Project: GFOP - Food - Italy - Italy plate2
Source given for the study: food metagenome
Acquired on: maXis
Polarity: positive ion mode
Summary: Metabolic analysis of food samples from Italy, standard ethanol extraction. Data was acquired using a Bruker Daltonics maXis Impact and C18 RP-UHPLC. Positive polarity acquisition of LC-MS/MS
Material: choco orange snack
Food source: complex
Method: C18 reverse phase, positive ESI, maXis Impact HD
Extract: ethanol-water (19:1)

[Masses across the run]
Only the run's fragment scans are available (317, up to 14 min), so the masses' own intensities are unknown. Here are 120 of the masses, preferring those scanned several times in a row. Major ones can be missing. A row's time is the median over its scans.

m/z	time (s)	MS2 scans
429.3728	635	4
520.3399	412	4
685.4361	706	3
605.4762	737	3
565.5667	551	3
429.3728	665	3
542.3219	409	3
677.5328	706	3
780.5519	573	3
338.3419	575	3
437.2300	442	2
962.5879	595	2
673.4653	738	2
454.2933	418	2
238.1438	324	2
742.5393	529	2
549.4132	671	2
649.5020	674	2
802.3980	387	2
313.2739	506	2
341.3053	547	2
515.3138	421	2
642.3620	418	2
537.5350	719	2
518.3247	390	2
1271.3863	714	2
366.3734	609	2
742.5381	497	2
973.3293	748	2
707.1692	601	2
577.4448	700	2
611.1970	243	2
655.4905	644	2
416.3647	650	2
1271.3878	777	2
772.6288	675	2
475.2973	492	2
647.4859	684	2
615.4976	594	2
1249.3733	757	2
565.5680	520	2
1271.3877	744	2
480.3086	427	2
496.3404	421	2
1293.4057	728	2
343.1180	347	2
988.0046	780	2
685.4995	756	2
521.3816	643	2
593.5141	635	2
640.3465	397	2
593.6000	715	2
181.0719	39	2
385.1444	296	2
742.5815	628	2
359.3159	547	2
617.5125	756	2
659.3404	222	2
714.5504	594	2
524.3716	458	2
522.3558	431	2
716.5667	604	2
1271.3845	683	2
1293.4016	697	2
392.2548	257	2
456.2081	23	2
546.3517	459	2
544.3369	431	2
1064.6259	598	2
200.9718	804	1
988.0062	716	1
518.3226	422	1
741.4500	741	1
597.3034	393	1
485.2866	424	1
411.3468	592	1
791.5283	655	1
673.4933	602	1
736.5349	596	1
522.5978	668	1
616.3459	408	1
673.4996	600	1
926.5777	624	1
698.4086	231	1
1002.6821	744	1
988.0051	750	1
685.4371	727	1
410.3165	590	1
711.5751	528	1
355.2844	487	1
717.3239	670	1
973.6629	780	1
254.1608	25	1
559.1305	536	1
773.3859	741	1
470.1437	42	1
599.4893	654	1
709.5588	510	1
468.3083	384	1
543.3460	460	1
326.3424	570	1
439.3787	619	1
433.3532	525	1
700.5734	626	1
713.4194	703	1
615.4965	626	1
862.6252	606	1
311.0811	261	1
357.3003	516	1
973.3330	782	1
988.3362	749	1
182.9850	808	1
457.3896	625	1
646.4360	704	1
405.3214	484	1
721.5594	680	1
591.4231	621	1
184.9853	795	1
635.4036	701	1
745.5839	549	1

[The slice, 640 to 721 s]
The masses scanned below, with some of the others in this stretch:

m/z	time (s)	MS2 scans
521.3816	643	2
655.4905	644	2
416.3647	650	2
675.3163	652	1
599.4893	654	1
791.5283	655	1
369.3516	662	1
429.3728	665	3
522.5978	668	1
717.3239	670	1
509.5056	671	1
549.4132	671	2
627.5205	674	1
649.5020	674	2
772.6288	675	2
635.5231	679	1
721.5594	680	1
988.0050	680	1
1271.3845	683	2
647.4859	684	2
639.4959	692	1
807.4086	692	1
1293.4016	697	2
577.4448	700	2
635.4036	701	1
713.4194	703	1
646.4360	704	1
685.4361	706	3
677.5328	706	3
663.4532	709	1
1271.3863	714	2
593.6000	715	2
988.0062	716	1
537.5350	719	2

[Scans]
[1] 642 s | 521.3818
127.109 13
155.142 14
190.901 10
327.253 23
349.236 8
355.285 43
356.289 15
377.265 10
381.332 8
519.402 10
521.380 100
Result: Ion formula probably C29H54NaO6+.

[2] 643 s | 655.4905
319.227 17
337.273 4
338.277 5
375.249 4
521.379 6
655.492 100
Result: Likely formula C39H68O6 ([M+Na]+, ion C39H68NaO6+). A better scan would help confirm this. (p = 0.70)

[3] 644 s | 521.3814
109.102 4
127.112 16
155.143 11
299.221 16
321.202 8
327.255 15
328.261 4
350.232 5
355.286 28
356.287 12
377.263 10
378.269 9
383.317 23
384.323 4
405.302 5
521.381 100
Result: Composition C29H54NaO6+; not identified further. A better scan would help confirm this.

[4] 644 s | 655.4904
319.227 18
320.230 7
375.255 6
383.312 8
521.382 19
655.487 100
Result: Assigned ions: 383.312 C21H44NaO4+, 319.227 C20H31O3+. Ion formula probably C39H68NaO6+. (p = 0.64)

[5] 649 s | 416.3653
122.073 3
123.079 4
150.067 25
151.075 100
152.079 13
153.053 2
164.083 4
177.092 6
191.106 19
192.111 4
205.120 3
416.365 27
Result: Candidate ion formulas, none certain: C24H51NO2P+, score 0.15.

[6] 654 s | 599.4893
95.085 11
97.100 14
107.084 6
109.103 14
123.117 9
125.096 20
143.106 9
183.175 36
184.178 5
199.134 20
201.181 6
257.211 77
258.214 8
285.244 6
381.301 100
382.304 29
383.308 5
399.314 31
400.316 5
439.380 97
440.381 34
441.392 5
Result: Fragment formulas: 381.301 C23H41O4+, 257.211 C15H29O3+. Ion formula probably C35H67O7+.

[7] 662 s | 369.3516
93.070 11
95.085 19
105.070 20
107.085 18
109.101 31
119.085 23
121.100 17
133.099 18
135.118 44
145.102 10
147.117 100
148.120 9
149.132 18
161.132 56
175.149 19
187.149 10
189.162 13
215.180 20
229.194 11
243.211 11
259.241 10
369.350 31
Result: Peaks explained: 161.132 C12H17+, 147.117 C11H15+. Tentatively Cholesterol, CC(C)CCCC(C)C1CCC2C3CC=C4CC(O)CCC4(C)C3CCC12C (C27H46O, [M+H-H2O]+). (p = 0.59).
Possible structures for C27H46O [M+H-H2O]+ (probability):
  Cholesterol, CC(C)CCCC(C)C1CCC2C3CC=C4CC(O)CCC4(C)C3CCC12C 59%
  none of these 41%

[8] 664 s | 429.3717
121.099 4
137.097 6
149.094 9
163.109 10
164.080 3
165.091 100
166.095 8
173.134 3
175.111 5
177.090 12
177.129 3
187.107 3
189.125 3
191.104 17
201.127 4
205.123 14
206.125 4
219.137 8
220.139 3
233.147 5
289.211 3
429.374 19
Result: Ion formula probably C29H49O2+. A better scan would help confirm this. (p = 0.90).
Possible structures for C29H48O2 [M+H]+ (probability):
  Cc1c(C)c2c(c(C)c1O)CCC(C)(C=CCC(C)CCCC(C)CCCC(C)C)O2 21%
  none of these 79%

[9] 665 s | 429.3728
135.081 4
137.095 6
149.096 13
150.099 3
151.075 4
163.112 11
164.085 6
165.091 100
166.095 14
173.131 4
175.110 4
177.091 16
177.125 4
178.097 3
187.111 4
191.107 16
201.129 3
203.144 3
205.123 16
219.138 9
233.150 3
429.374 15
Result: Peaks explained: 205.123 C13H17O2+, 191.107 C12H15O2+, 165.091 C10H13O2+. Likely formula C29H48O2 ([M+H]+, ion C29H49O2+). (p = 0.73)

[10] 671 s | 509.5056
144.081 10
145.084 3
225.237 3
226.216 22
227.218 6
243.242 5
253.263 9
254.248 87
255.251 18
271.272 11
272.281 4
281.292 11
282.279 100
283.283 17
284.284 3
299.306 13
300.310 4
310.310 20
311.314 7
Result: Fragment formulas: 282.279 C18H36NO+, 254.248 C16H32NO+. [M+H]+ of C32H64N2O2; a weak lead is N-[2-(tetradecanoylamino)ethyl]hexadecanamide, CCCCCCCCCCCCCCCC(=O)NCCNC(=O)CCCCCCCCCCCCC or something close to it. (p = 0.50)

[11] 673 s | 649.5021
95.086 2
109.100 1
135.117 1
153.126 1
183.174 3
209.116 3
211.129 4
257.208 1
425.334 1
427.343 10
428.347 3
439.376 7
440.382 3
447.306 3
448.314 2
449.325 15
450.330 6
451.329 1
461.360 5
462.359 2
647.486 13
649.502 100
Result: Ion formula probably C37H70NaO7+.

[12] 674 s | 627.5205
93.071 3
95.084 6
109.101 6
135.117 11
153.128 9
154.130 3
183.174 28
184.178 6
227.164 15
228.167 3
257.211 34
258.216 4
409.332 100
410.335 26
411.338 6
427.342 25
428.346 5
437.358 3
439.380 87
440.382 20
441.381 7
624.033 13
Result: Peaks explained: 427.342 C25H47O5+, 409.332 C25H45O4+, 257.211 C15H29O3+, 183.174 C12H23O+. Ion formula probably C37H71O7+.

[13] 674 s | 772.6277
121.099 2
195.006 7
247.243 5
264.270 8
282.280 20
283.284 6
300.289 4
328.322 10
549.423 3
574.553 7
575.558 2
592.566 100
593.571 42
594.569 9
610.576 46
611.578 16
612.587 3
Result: Mass differences fit C6H10O5 to 610.576. Peaks explained: 610.576 C38H76NO4+, 592.566 C38H74NO3+. Likely formula C44H85NO9 ([M+H]+, ion C44H86NO9+). (p = 0.99) Likely class: Sphingolipids.

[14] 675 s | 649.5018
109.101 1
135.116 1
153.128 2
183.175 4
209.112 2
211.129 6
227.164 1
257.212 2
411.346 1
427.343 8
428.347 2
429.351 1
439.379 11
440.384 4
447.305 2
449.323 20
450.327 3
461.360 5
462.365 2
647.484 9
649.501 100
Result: Ion formula probably C37H70NaO7+.

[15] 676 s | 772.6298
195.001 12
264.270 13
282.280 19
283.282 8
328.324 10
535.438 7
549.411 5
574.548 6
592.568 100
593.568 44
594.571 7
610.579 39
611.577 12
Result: Assigned ions: 611.577 C42H75O2+, 592.568 C38H74NO3+, 282.280 C18H36NO+. Likely formula C44H85NO9 ([M+H]+, ion C44H86NO9+). (p = 0.98)

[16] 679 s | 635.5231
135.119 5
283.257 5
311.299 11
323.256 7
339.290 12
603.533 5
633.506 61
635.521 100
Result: Ion formula probably C39H71O6+. This ion alone may not settle the call.

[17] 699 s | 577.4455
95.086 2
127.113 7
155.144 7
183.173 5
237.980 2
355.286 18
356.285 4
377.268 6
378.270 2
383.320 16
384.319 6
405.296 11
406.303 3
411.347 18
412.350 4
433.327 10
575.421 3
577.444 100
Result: Composition C33H62NaO6+; not identified further. A better scan would help confirm this.

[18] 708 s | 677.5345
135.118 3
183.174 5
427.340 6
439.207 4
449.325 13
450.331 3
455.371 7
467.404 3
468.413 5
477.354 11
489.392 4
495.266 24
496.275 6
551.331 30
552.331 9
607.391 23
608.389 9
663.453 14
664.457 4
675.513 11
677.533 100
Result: Fragments: 489.392 C29H54NaO4+, 477.354 C27H50NaO5+, 183.174 C12H23O+. Ion formula probably C39H74NaO7+.

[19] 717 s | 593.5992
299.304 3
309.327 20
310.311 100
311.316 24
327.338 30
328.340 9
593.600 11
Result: Assigned product ions: 327.338 C20H43N2O+, 310.311 C20H40NO+, 309.327 C20H41N2+. [M+H]+ of C38H76N2O2; probably CCCCCCCCCCCCCCCCCC(=O)NCCNC(=O)CCCCCCCCCCCCCCCCC or a near isomer. (p = 0.75)

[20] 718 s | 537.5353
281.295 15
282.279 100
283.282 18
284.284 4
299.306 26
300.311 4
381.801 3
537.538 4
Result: Fragments: 299.306 C18H39N2O+, 282.279 C18H36NO+, 281.295 C18H37N2+. [M+H]+ of C34H68N2O2; a weak lead is N-[2-(hexadecanoylamino)ethyl]hexadecanamide, CCCCCCCCCCCCCCCC(=O)NCCNC(=O)CCCCCCCCCCCCCCC or something close to it. (p = 0.68)

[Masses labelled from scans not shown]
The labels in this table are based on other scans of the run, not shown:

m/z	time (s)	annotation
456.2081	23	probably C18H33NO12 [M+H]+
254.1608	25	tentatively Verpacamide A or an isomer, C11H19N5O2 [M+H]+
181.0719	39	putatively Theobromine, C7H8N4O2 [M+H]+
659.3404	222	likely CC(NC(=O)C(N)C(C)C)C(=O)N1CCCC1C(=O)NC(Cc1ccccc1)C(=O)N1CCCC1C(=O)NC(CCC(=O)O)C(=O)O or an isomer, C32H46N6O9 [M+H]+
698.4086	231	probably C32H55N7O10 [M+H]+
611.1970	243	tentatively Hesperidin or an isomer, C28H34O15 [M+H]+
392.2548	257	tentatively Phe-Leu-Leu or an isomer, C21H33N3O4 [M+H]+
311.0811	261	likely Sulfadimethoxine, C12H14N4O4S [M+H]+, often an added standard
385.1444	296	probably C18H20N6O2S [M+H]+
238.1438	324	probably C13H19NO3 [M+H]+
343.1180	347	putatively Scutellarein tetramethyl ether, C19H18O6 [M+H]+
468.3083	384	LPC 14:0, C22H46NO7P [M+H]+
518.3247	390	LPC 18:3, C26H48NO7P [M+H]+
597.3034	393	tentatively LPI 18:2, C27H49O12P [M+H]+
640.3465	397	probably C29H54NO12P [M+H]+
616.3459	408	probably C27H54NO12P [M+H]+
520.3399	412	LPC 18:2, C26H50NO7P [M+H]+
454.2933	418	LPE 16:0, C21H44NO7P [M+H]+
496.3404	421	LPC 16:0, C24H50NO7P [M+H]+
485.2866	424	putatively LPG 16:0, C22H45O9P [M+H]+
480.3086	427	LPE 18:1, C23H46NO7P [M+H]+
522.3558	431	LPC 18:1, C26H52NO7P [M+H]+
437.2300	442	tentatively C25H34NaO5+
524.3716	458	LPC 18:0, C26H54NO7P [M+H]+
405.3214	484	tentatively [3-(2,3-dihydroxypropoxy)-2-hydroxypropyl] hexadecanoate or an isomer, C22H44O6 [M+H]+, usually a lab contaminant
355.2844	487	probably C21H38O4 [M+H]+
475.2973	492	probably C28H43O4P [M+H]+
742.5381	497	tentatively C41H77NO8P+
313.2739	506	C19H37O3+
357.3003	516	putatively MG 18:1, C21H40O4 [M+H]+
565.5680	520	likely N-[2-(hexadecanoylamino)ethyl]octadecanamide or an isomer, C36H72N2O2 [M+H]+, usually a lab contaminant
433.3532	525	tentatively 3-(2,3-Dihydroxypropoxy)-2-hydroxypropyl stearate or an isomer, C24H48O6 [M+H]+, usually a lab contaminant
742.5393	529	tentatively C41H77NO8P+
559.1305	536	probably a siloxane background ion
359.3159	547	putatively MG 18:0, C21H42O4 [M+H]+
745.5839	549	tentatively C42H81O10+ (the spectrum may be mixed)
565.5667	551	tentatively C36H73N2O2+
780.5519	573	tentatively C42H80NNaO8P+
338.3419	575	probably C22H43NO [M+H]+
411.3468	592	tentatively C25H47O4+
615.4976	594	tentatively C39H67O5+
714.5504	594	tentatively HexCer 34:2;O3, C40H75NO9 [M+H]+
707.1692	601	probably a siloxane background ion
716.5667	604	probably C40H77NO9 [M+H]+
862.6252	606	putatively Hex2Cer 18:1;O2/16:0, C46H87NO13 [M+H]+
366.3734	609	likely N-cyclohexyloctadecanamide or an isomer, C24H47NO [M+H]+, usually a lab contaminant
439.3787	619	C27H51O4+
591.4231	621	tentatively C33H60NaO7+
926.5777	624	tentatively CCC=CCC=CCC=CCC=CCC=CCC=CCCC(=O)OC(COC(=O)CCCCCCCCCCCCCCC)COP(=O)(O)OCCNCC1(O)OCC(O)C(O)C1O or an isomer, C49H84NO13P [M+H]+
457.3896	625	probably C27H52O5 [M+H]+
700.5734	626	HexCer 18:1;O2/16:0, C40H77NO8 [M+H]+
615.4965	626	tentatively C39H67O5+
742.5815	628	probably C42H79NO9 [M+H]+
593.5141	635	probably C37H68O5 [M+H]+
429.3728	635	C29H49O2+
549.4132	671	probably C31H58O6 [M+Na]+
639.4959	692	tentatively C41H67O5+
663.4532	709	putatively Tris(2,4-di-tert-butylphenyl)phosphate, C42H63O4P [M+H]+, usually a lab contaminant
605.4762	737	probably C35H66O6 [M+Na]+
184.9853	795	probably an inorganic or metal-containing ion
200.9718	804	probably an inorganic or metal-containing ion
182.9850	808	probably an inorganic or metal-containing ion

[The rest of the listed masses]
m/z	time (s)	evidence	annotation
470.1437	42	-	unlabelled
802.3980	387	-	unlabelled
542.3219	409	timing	probably [M+Na]+ of the molecule that gives 520.3399 (LPC 18:2)
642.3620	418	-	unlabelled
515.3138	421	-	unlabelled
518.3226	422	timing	probably [M+Na]+ of the molecule that gives 496.3404 (LPC 16:0)
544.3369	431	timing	probably [M+Na]+ of the molecule that gives 522.3558 (LPC 18:1)
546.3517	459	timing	probably [M+Na]+ of the molecule that gives 524.3716 (LPC 18:0)
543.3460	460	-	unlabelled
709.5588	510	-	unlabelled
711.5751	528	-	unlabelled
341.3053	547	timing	probably [M+H-H2O]+ of the molecule that gives 359.3159 (putatively MG 18:0)
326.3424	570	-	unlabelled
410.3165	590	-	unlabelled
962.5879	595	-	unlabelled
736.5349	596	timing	probably [M+Na]+ of the molecule that gives 714.5504 (tentatively HexCer 34:2;O3)
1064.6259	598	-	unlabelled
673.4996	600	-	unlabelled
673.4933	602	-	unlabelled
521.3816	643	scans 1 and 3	tentatively C29H54NaO6+
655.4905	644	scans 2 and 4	probably C39H68O6 [M+Na]+
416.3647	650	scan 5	unlabelled
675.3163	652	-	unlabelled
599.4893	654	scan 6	tentatively C35H67O7+
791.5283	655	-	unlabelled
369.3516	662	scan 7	tentatively Cholesterol, C27H46O [M+H-H2O]+
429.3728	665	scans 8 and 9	probably C29H48O2 [M+H]+
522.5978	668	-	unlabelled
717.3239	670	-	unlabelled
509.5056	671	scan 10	tentatively N-[2-(tetradecanoylamino)ethyl]hexadecanamide or an isomer, C32H64N2O2 [M+H]+, usually a lab contaminant
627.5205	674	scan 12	tentatively C37H71O7+
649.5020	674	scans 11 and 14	tentatively C37H70NaO7+
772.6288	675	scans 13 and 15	probably C44H85NO9 [M+H]+
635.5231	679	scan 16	tentatively C39H71O6+
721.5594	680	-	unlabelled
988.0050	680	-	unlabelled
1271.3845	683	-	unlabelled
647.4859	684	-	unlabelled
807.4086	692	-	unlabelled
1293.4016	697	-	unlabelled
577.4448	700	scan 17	probably C33H62NaO6+
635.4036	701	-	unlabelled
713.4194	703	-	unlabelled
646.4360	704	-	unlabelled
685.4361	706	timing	probably [M+Na]+ of the molecule that gives 663.4532 (putatively Tris(2,4-di-tert-butylphenyl)phosphate), usually a lab contaminant
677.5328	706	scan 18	tentatively C39H74NaO7+
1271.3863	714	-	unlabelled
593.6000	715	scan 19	likely CCCCCCCCCCCCCCCCCC(=O)NCCNC(=O)CCCCCCCCCCCCCCCCC or an isomer, C38H76N2O2 [M+H]+, usually a lab contaminant
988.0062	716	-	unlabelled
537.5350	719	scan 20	tentatively N-[2-(hexadecanoylamino)ethyl]hexadecanamide or an isomer, C34H68N2O2 [M+H]+, usually a lab contaminant
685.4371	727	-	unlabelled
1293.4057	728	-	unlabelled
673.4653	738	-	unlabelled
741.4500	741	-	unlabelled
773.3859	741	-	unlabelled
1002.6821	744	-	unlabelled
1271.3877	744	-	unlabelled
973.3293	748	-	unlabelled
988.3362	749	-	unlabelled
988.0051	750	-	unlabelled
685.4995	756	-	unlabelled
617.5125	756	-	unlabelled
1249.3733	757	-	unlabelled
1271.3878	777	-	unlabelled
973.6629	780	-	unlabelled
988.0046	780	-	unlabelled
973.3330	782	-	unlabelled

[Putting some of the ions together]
- At 412 s, 2 masses probably come from one molecule, LPC 18:2 (C26H50NO7P): 520.3399 [M+H]+ and 542.3219 [M+Na]+.
- At 421 s, 2 masses probably come from one molecule, LPC 16:0 (C24H50NO7P): 496.3404 [M+H]+ and 518.3226 [M+Na]+.
- At 431 s, 2 masses probably come from one molecule, LPC 18:1 (C26H52NO7P): 522.3558 [M+H]+ and 544.3369 [M+Na]+.
- At 458 s, 2 masses probably come from one molecule, LPC 18:0 (C26H54NO7P): 524.3716 [M+H]+ and 546.3517 [M+Na]+.
- At 547 s, 2 masses probably come from one molecule, putatively MG 18:0 (C21H42O4): 359.3159 [M+H]+ and 341.3053 [M+H-H2O]+.
- At 594 s, 2 masses probably come from one molecule, tentatively HexCer 34:2;O3 (C40H75NO9): 714.5504 [M+H]+ and 736.5349 [M+Na]+.
- At 709 s, 2 masses probably come from one molecule, putatively Tris(2,4-di-tert-butylphenyl)phosphate (C42H63O4P), usually a lab contaminant: 663.4532 [M+H]+ and 685.4361 [M+Na]+.